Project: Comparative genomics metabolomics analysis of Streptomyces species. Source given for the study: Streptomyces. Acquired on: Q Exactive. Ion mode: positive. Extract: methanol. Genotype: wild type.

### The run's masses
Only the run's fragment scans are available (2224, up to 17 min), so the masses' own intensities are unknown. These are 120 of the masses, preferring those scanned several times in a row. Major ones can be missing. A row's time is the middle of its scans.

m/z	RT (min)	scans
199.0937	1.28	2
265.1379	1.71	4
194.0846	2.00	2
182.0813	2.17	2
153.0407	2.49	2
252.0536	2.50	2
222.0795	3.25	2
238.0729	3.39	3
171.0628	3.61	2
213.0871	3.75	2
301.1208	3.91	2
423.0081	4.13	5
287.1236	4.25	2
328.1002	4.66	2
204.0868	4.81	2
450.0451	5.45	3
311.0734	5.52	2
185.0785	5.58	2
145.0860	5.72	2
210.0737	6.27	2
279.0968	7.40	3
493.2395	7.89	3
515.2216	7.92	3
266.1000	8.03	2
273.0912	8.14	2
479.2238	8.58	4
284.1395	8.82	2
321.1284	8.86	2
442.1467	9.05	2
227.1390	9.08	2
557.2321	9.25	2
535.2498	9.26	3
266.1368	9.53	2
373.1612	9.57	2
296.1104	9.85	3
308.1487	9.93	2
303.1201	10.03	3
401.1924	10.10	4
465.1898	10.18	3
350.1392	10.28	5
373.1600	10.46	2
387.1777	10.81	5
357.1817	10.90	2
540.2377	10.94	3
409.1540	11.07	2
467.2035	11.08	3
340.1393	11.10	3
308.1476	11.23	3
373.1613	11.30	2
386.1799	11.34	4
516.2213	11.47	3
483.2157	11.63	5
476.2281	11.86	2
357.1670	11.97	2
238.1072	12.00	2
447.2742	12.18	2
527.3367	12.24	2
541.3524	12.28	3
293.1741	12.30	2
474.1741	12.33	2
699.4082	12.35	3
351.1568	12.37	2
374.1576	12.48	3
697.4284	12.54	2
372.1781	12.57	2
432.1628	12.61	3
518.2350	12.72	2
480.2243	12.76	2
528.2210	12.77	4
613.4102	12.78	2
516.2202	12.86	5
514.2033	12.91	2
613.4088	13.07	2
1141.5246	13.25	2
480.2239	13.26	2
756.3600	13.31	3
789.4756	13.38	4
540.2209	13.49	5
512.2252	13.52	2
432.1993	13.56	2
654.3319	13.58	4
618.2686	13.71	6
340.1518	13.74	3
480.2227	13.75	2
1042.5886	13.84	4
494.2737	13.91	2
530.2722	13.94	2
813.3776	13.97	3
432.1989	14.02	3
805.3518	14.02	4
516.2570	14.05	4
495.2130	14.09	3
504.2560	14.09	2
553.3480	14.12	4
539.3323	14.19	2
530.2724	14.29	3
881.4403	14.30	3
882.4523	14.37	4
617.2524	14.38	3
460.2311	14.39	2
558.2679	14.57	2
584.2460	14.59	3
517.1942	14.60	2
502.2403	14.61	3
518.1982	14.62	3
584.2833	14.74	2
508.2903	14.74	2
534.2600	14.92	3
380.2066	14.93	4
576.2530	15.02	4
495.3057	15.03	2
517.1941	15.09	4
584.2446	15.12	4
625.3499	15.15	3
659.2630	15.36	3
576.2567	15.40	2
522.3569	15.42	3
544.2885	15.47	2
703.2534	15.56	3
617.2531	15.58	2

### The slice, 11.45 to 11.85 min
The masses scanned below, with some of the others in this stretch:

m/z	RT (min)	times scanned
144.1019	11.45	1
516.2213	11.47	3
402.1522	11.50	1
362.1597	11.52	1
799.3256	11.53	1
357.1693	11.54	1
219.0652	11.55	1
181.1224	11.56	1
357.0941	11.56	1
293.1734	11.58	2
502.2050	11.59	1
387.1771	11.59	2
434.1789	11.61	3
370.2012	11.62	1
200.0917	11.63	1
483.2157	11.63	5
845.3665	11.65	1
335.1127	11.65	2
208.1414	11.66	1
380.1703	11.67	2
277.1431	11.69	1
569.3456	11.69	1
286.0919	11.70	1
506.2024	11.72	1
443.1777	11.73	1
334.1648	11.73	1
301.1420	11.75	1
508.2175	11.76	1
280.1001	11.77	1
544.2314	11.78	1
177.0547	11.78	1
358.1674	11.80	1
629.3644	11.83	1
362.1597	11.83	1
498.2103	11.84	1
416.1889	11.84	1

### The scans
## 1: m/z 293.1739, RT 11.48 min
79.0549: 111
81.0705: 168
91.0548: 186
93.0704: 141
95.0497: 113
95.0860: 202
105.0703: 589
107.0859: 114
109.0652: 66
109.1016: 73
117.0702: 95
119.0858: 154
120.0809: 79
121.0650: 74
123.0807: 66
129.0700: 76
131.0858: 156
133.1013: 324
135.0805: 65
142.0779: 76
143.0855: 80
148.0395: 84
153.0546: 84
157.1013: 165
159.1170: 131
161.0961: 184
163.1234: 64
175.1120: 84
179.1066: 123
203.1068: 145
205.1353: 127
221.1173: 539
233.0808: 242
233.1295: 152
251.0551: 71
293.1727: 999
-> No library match. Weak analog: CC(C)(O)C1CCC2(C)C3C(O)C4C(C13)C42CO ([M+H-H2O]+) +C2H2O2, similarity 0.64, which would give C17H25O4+. Formula candidates: C17H25O4+, score 0.14. By mass alone: 163.1234 C10H15N2+, 159.1170 C12H15+, 157.1013 C12H13+, 153.0546 C8H9O3+, 143.0855 C11H11+, 135.0805 C9H11O+, 133.1013 C10H13+, 131.0858 C10H11+, 129.0700 C10H9+, 123.0807 C8H11O+, 121.0650 C8H9O+, 120.0809 C8H10N+, 119.0858 C9H11+, 117.0702 C9H9+, 109.1016 C8H13+, 109.0652 C7H9O+, 107.0859 C8H11+, 105.0703 C8H9+, 95.0860 C7H11+, 95.0497 C6H7O+, 93.0704 C7H9+, 91.0548 C7H7+, 81.0705 C6H9+, 79.0549 C6H7+. Possible markers: 91.0548 (benzyl or tropylium).

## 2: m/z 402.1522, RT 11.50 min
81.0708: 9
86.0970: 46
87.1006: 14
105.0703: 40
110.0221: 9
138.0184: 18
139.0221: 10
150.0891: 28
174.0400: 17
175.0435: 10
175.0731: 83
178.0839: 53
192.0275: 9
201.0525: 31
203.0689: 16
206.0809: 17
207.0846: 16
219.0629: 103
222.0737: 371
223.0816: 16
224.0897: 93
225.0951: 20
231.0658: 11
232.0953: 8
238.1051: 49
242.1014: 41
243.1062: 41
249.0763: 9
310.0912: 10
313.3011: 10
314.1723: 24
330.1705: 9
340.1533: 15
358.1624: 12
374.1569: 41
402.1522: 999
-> Tentative composition C19H25NNaO7+. Another ion of the same compound would help confirm this. Confidence 0.82.
Fragment ions: m/z 402.1522 precursor; m/z 340.1533 C18H23NNaO4+ loss of CH2O3; m/z 314.1723 C17H25NNaO3+ loss of C2O4; m/z 242.1014 C9H17NNaO5+ loss of C10H8O2; m/z 238.1051 C10H17NNaO4+ loss of C9H8O3; m/z 224.0897 C9H15NNaO4+ loss of C10H10O3; m/z 223.0816 C8H15O7+ loss of C11H10NNa; m/z 222.0737 C9H13NNaO4+ loss of C10H12O3; m/z 219.0629 C10H12NaO4+ loss of C9H13NO3; m/z 206.0809 C11H12NO3+ loss of C8H13NaO4; m/z 203.0689 C10H12NaO3+ loss of C9H13NO4; m/z 201.0525 C10H10NaO3+; m/z 178.0839 C8H13NNaO2+; m/z 175.0731 C9H12NaO2+; m/z 174.0400 C6H8NO5+; m/z 150.0891 C7H13NNaO+; m/z 138.0184 C6H4NO3+; m/z 105.0703 C8H9+; m/z 86.0970 C5H12N+

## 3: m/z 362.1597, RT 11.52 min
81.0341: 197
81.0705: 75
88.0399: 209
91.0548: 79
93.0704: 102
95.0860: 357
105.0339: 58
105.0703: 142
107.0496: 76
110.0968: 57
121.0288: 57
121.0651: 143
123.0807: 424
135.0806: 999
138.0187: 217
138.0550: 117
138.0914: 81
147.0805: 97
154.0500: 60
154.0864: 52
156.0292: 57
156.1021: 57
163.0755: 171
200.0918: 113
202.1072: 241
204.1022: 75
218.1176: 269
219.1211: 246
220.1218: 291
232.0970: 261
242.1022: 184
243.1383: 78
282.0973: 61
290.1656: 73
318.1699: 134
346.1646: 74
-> Likely formula C19H23NO6 ([M+H]+, ion C19H24NO6+). Confidence 0.90.
Fragment ions: m/z 318.1699 C18H24NO4+ loss of CO2; m/z 282.0973 C13H16NO6+ loss of C6H8; m/z 243.1383 C16H19O2+ loss of C3H5NO4; m/z 242.1022 C11H16NO5+ loss of C8H8O; m/z 232.0970 C13H14NO3+ loss of C6H10O3; m/z 218.1176 C13H16NO2+ loss of C6H8O4; m/z 204.1022 C12H14NO2+ loss of C7H10O4; m/z 202.1072 C9H16NO4+ loss of C10H8O2; m/z 200.0918 C9H14NO4+ loss of C10H10O2; m/z 163.0755 C10H11O2+ loss of C9H13NO4; m/z 156.1021 C8H14NO2+; m/z 156.0292 C6H6NO4+; m/z 154.0864 C8H12NO2+; m/z 154.0500 C7H8NO3+; m/z 147.0805 C10H11O+; m/z 138.0914 C8H12NO+; m/z 138.0550 C7H8NO2+; m/z 138.0187 C6H4NO3+; m/z 135.0806 C9H11O+; m/z 123.0807 C8H11O+; m/z 121.0651 C8H9O+; m/z 121.0288 C7H5O2+; m/z 110.0968 C7H12N+; m/z 107.0496 C7H7O+; m/z 105.0703 C8H9+; m/z 105.0339 C7H5O+; m/z 95.0860 C7H11+; m/z 93.0704 C7H9+; m/z 91.0548 C7H7+; m/z 88.0399 C3H6NO2+; m/z 81.0705 C6H9+; m/z 81.0341 C5H5O+

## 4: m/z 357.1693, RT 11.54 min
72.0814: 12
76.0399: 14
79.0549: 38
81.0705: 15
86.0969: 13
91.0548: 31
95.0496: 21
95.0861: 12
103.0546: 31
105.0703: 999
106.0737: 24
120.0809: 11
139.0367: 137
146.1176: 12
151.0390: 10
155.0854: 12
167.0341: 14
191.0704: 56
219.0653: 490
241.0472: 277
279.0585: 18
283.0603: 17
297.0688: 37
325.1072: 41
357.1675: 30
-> Tentative composition C21H25O5+. Confidence 0.81.
Fragment ions: m/z 357.1675 precursor; m/z 219.0653 C12H11O4+ loss of C9H14O; m/z 191.0704 C11H11O3+ loss of C10H14O2; m/z 105.0703 C8H9+

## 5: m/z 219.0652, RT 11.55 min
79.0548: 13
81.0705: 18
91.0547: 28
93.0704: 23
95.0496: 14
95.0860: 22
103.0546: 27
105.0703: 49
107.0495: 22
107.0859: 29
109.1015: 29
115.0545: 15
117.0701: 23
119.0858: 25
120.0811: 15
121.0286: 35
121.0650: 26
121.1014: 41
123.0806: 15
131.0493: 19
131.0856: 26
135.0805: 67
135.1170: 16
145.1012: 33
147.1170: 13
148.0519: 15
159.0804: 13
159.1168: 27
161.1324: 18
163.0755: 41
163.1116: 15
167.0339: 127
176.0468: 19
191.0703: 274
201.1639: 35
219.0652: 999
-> Composition C12H11O4+; not identified further. Confidence 1.00.
Fragment ions: m/z 219.0652 precursor; m/z 191.0703 C11H11O3+ loss of CO; m/z 167.0339 C8H7O4+ loss of C4H4; m/z 163.0755 C10H11O2+ loss of C2O2; m/z 135.0805 C9H11O+ loss of C3O3; m/z 131.0856 C10H11+ loss of C2O4; m/z 131.0493 C9H7O+ loss of C3H4O3; m/z 121.0650 C8H9O+ loss of C4H2O3; m/z 121.0286 C7H5O2+ loss of C5H6O2; m/z 119.0858 C9H11+ loss of C3O4; m/z 117.0701 C9H9+ loss of C3H2O4; m/z 115.0545 C9H7+ loss of C3H4O4; m/z 107.0495 C7H7O+ loss of C5H4O3; m/z 105.0703 C8H9+ loss of C4H2O4; m/z 103.0546 C8H7+ loss of C4H4O4; m/z 95.0496 C6H7O+ loss of C6H4O3; m/z 91.0547 C7H7+ loss of C5H4O4; m/z 79.0548 C6H7+ loss of C6H4O4

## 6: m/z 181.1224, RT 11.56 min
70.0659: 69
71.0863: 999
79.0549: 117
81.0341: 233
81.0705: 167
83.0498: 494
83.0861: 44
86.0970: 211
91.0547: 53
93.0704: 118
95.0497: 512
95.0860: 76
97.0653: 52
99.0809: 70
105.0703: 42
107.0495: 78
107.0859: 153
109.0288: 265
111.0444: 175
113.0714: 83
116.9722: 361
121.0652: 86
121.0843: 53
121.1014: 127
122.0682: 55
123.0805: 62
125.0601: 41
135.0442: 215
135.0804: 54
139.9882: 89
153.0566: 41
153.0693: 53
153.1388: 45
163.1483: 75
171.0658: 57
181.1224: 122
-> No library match. No formula scored well. Mass differences fit C2H4O2 to 121.1014. By mass alone: 135.0804 C9H11O+, 123.0805 C8H11O+, 121.1014 C9H13+, 121.0652 C8H9O+, 113.0714 C5H9N2O+, 111.0444 C6H7O2+, 109.0288 C6H5O2+, 107.0859 C8H11+, 107.0495 C7H7O+, 99.0809 C6H11O+, 97.0653 C6H9O+, 95.0860 C7H11+, 95.0497 C6H7O+, 93.0704 C7H9+, 91.0547 C7H7+, 86.0970 C5H12N+, 83.0498 C5H7O+, 81.0705 C6H9+, 81.0341 C5H5O+, 79.0549 C6H7+, 71.0863 C5H11+. Possible markers: 86.0970 (leucine or isoleucine immonium).

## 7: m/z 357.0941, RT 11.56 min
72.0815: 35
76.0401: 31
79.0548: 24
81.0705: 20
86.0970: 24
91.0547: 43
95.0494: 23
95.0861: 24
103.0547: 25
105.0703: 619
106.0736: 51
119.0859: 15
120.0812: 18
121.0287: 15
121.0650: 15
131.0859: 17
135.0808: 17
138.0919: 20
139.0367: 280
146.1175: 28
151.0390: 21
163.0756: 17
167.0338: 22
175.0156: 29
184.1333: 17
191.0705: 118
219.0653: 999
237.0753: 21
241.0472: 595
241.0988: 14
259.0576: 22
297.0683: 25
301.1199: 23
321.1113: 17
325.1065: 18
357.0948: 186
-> Likely formula C17H18O7 ([M+Na]+, ion C17H18NaO7+). Confidence 0.96.
Fragment ions: m/z 357.0948 precursor; m/z 241.0472 C12H10NaO4+ loss of C5H8O3; m/z 219.0653 C12H11O4+ loss of C5H7NaO3; m/z 191.0705 C11H11O3+ loss of C6H7NaO4; m/z 139.0367 C5H8NaO3+; m/z 105.0703 C8H9+; m/z 91.0547 C7H7+

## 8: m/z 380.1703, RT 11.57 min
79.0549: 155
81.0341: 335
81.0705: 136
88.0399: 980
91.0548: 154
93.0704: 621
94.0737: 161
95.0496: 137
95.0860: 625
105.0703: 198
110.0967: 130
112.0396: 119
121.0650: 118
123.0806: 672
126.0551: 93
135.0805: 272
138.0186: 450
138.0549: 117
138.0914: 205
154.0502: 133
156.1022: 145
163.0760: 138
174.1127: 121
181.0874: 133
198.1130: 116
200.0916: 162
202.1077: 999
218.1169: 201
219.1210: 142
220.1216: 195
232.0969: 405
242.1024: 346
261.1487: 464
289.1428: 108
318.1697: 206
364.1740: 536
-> Composition C19H26NO7+; not identified further. Confidence 0.94.
Fragment ions: m/z 318.1697 C18H24NO4+ loss of CH2O3; m/z 261.1487 C16H21O3+ loss of C3H5NO4; m/z 242.1024 C11H16NO5+ loss of C8H10O2; m/z 232.0969 C13H14NO3+ loss of C6H12O4; m/z 202.1077 C9H16NO4+ loss of C10H10O3; m/z 200.0916 C9H14NO4+ loss of C10H12O3; m/z 198.1130 C10H16NO3+ loss of C9H10O4; m/z 174.1127 C8H16NO3+; m/z 163.0760 C10H11O2+; m/z 156.1022 C8H14NO2+; m/z 154.0502 C7H8NO3+; m/z 138.0914 C8H12NO+; m/z 138.0549 C7H8NO2+; m/z 138.0186 C6H4NO3+; m/z 135.0805 C9H11O+; m/z 126.0551 C6H8NO2+; m/z 123.0806 C8H11O+; m/z 121.0650 C8H9O+; m/z 112.0396 C5H6NO2+; m/z 110.0967 C7H12N+; m/z 105.0703 C8H9+; m/z 95.0860 C7H11+; m/z 95.0496 C6H7O+; m/z 93.0704 C7H9+; m/z 91.0548 C7H7+; m/z 88.0399 C3H6NO2+; m/z 81.0705 C6H9+; m/z 81.0341 C5H5O+; m/z 79.0549 C6H7+

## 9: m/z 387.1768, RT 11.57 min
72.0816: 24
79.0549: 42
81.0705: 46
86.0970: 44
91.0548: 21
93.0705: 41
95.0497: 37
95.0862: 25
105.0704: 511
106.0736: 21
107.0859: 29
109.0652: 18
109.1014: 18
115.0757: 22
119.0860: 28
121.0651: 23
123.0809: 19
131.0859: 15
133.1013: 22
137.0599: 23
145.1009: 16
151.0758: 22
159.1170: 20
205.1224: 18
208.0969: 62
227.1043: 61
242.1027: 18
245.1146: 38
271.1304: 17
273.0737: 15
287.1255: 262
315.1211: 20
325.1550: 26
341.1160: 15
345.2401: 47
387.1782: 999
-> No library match. No formula scored well. By mass alone: 119.0860 C9H11+, 107.0859 C8H11+, 105.0704 C8H9+, 95.0497 C6H7O+, 93.0705 C7H9+, 86.0970 C5H12N+, 81.0705 C6H9+, 79.0549 C6H7+.

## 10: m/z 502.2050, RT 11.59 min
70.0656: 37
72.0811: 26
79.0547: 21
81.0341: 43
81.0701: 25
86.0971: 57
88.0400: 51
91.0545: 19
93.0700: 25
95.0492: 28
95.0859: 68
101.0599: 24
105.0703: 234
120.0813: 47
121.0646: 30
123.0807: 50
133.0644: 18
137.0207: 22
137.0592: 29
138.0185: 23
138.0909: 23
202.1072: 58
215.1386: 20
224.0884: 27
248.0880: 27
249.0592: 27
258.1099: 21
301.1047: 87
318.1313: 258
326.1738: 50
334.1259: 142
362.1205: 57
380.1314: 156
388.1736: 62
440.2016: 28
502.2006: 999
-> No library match. Formula candidates: C30H32NO4S+, score 0.40; C24H33NNaO9+, score 0.18. Mass differences fit C6H8O6 to 326.1738. By mass alone: 123.0807 C8H11O+, 120.0813 C8H10N+, 105.0703 C8H9+, 101.0599 C5H9O2+, 95.0859 C7H11+, 95.0492 C6H7O+, 93.0700 C7H9+, 91.0545 C7H7+, 88.0400 C3H6NO2+, 86.0971 C5H12N+, 81.0701 C6H9+, 81.0341 C5H5O+, 79.0547 C6H7+, 72.0811 C4H10N+, 70.0656 C4H8N+. Possible markers: 120.0813 (phenylalanine immonium), 86.0971 (leucine or isoleucine immonium).

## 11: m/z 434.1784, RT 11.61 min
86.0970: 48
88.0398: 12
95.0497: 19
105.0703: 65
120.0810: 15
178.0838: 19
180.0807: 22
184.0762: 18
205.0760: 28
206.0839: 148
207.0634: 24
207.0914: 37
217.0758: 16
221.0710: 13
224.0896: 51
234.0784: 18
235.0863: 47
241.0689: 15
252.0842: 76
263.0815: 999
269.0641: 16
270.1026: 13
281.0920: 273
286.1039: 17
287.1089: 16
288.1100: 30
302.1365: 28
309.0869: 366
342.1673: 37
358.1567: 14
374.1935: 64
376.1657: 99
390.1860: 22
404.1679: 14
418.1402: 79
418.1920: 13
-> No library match. No formula scored well. By mass alone: 105.0703 C8H9+.

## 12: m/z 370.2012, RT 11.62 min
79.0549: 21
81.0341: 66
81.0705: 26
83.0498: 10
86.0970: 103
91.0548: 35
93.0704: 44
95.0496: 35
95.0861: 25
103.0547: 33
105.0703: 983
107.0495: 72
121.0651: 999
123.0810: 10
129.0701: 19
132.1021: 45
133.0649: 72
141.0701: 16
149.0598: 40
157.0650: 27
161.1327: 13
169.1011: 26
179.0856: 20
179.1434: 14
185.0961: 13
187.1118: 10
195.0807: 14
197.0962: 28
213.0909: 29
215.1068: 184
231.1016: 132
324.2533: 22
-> Composition C22H28NO4+; not identified further. Confidence 0.96.
Fragment ions: m/z 231.1016 C14H15O3+ loss of C8H13NO; m/z 215.1068 C14H15O2+ loss of C8H13NO2; m/z 149.0598 C9H9O2+; m/z 133.0649 C9H9O+; m/z 121.0651 C8H9O+; m/z 107.0495 C7H7O+; m/z 105.0703 C8H9+; m/z 93.0704 C7H9+; m/z 81.0341 C5H5O+

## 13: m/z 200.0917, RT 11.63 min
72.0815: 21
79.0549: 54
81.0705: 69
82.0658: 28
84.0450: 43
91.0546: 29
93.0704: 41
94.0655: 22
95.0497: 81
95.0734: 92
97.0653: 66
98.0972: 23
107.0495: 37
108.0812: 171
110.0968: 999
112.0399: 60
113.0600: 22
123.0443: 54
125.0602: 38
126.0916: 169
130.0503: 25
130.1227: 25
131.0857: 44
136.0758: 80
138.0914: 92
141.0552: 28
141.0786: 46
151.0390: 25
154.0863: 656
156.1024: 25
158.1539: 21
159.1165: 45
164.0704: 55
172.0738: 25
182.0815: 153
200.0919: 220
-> Composition C9H14NO4+; not identified further. Confidence 1.00.
Fragment ions: m/z 200.0919 precursor; m/z 182.0815 C9H12NO3+ loss of H2O; m/z 164.0704 C9H10NO2+ loss of 2 H2O; m/z 154.0863 C8H12NO2+ loss of CH2O2; m/z 138.0914 C8H12NO+ loss of CH2O3; m/z 136.0758 C8H10NO+ loss of CH2O2 + H2O; m/z 126.0916 C7H12NO+ loss of C2H2O3; m/z 123.0443 C7H7O2+ loss of C2H7NO2; m/z 112.0399 C5H6NO2+ loss of C4H8O2; m/z 110.0968 C7H12N+ loss of C2H2O4; m/z 108.0812 C7H10N+ loss of C2H4O4; m/z 97.0653 C6H9O+ loss of C3H5NO3; m/z 95.0497 C6H7O+ loss of C3H7NO3; m/z 93.0704 C7H9+ loss of C2H5NO4; m/z 84.0450 C4H6NO+ loss of C5H8O3; m/z 81.0705 C6H9+ loss of C3H5NO4; m/z 79.0549 C6H7+ loss of C3H7NO4

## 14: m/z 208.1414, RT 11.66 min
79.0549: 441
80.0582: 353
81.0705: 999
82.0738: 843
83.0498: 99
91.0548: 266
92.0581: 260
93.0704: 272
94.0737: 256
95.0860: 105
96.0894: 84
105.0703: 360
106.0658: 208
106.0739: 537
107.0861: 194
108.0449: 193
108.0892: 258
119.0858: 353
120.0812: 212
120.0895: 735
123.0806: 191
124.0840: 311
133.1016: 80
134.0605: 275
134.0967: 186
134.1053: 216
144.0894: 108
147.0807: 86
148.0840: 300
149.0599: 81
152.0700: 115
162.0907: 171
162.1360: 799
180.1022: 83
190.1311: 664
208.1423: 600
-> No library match. No formula scored well. Mass differences fit H2O to 190.1311, CH2O2 to 162.1360. By mass alone: 95.0860 C7H11+, 83.0498 C5H7O+, 81.0705 C6H9+.

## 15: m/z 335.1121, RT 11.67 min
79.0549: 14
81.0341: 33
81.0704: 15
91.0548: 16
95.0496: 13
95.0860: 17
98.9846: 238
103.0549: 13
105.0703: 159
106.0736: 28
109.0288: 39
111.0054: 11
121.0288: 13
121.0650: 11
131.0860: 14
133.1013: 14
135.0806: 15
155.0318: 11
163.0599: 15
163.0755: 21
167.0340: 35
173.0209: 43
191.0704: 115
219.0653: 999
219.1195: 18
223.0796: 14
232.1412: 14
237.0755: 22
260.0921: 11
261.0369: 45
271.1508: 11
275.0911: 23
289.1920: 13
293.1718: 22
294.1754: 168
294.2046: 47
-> Likely formula C17H18O7 ([M+H]+, ion C17H19O7+). Another ion of the same compound would help confirm this. Confidence 0.84.
Fragment ions: m/z 219.0653 C12H11O4+ loss of C5H8O3; m/z 191.0704 C11H11O3+ loss of C6H8O4; m/z 105.0703 C8H9+

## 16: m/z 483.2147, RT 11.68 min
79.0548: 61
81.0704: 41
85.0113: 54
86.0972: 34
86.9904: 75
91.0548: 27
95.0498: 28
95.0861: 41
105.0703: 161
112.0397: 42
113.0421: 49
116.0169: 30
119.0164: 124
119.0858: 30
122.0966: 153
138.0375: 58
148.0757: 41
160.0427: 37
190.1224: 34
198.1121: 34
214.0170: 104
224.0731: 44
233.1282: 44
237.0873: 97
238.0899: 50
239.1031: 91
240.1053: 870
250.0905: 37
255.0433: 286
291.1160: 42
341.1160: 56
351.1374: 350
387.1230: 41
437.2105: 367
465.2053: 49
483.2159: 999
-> Likely formula C23H34N2O7S ([M+H]+, ion C23H35N2O7S+). Confidence 0.79.
Fragment ions: m/z 483.2159 precursor; m/z 465.2053 C23H33N2O6S+ loss of H2O; m/z 437.2105 C22H33N2O5S+ loss of CH2O2; m/z 387.1230 C16H23N2O7S+ loss of C7H12; m/z 351.1374 C17H23N2O4S+ loss of C6H12O3; m/z 291.1160 C15H19N2O2S+ loss of C8H16O5; m/z 255.0433 C10H11N2O4S+; m/z 250.0905 C13H16NO2S+; m/z 240.1053 C12H18NO2S+; m/z 239.1031 C11H15N2O4+; m/z 238.0899 C12H16NO2S+; m/z 237.0873 C11H13N2O4+; m/z 233.1282 C13H17N2O2+; m/z 214.0170 C8H8NO4S+; m/z 160.0427 C6H10NO2S+; m/z 148.0757 C9H10NO+; m/z 138.0375 C7H8NS+; m/z 122.0966 C8H12N+; m/z 119.0164 C4H7O2S+; m/z 113.0421 C6H9S+; m/z 112.0397 C5H6NO2+; m/z 105.0703 C8H9+; m/z 95.0861 C7H11+; m/z 86.9904 C3H3OS+; m/z 85.0113 C4H5S+; m/z 81.0704 C6H9+; m/z 79.0548 C6H7+

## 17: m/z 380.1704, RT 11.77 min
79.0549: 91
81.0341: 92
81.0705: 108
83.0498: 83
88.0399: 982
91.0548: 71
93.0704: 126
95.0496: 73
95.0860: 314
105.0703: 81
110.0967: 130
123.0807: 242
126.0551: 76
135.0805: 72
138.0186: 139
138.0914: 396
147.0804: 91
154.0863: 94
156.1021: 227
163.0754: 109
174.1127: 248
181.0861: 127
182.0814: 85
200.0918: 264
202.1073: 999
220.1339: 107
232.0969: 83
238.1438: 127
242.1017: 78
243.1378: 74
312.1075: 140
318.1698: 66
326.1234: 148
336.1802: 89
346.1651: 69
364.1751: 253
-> Composition C19H26NO7+; not identified further. Confidence 0.94.
Fragment ions: m/z 336.1802 C18H26NO5+ loss of CO2; m/z 326.1234 C15H20NO7+ loss of C4H6; m/z 318.1698 C18H24NO4+ loss of CH2O3; m/z 312.1075 C14H18NO7+ loss of C5H8; m/z 243.1378 C16H19O2+ loss of C3H7NO5; m/z 238.1438 C13H20NO3+ loss of C6H6O4; m/z 232.0969 C13H14NO3+ loss of C6H12O4; m/z 220.1339 C13H18NO2+ loss of C6H8O5; m/z 202.1073 C9H16NO4+ loss of C10H10O3; m/z 200.0918 C9H14NO4+ loss of C10H12O3; m/z 182.0814 C9H12NO3+ loss of C10H14O4; m/z 181.0861 C10H13O3+ loss of C9H13NO4; m/z 174.1127 C8H16NO3+; m/z 163.0754 C10H11O2+; m/z 156.1021 C8H14NO2+; m/z 154.0863 C8H12NO2+; m/z 147.0804 C10H11O+; m/z 138.0914 C8H12NO+; m/z 138.0186 C6H4NO3+; m/z 135.0805 C9H11O+; m/z 126.0551 C6H8NO2+; m/z 123.0807 C8H11O+; m/z 110.0967 C7H12N+; m/z 105.0703 C8H9+; m/z 95.0860 C7H11+; m/z 95.0496 C6H7O+; m/z 93.0704 C7H9+; m/z 91.0548 C7H7+; m/z 88.0399 C3H6NO2+; m/z 83.0498 C5H7O+; m/z 81.0705 C6H9+; m/z 81.0341 C5H5O+; m/z 79.0549 C6H7+

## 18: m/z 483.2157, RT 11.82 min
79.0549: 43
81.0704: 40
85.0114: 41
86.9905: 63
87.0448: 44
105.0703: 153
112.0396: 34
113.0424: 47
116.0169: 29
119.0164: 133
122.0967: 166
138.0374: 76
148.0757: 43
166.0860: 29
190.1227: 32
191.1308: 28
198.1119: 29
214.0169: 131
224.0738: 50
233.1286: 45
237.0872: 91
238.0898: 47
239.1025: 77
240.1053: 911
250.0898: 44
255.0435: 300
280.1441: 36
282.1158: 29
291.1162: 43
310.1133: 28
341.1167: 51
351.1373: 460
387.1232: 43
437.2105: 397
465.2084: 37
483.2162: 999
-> Likely formula C23H34N2O7S ([M+H]+, ion C23H35N2O7S+). Confidence 0.78.
Fragment ions: m/z 483.2162 precursor; m/z 437.2105 C22H33N2O5S+ loss of CH2O2; m/z 387.1232 C16H23N2O7S+ loss of C7H12; m/z 351.1373 C17H23N2O4S+ loss of C6H12O3; m/z 341.1167 C15H21N2O5S+ loss of C8H14O2; m/z 291.1162 C15H19N2O2S+ loss of C8H16O5; m/z 255.0435 C10H11N2O4S+; m/z 250.0898 C13H16NO2S+; m/z 240.1053 C12H18NO2S+; m/z 239.1025 C11H15N2O4+; m/z 238.0898 C12H16NO2S+; m/z 237.0872 C11H13N2O4+; m/z 233.1286 C13H17N2O2+; m/z 224.0738 C11H14NO2S+; m/z 214.0169 C8H8NO4S+; m/z 148.0757 C9H10NO+; m/z 138.0374 C7H8NS+; m/z 122.0967 C8H12N+; m/z 119.0164 C4H7O2S+; m/z 113.0424 C6H9S+; m/z 105.0703 C8H9+; m/z 87.0448 C4H7O2+; m/z 86.9905 C3H3OS+; m/z 85.0114 C4H5S+; m/z 81.0704 C6H9+; m/z 79.0549 C6H7+

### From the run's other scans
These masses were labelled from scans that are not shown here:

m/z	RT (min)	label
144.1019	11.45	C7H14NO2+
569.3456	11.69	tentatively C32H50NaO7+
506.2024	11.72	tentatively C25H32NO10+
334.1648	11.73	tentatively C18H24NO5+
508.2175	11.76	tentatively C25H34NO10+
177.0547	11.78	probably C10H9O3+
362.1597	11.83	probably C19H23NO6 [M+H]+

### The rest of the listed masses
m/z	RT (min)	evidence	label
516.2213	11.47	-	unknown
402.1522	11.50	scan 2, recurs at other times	tentatively C19H25NNaO7+ (perhaps background, or a peak's tail)
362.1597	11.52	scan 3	probably C19H23NO6 [M+H]+
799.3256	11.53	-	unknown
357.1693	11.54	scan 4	tentatively C21H25O5+
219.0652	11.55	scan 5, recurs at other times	C12H11O4+ (perhaps background, or a peak's tail)
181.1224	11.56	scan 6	unknown
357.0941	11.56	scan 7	probably C17H18O7 [M+Na]+
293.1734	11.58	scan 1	unknown
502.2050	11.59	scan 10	unknown
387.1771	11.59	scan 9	unknown
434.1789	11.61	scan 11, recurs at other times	unknown (perhaps background, or a peak's tail)
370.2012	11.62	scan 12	C22H28NO4+
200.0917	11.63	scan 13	C9H14NO4+
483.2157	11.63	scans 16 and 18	probably C23H34N2O7S [M+H]+
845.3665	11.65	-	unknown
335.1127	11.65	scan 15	probably C17H18O7 [M+H]+
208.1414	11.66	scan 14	unknown
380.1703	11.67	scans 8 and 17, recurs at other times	C19H26NO7+ (perhaps background, or a peak's tail)
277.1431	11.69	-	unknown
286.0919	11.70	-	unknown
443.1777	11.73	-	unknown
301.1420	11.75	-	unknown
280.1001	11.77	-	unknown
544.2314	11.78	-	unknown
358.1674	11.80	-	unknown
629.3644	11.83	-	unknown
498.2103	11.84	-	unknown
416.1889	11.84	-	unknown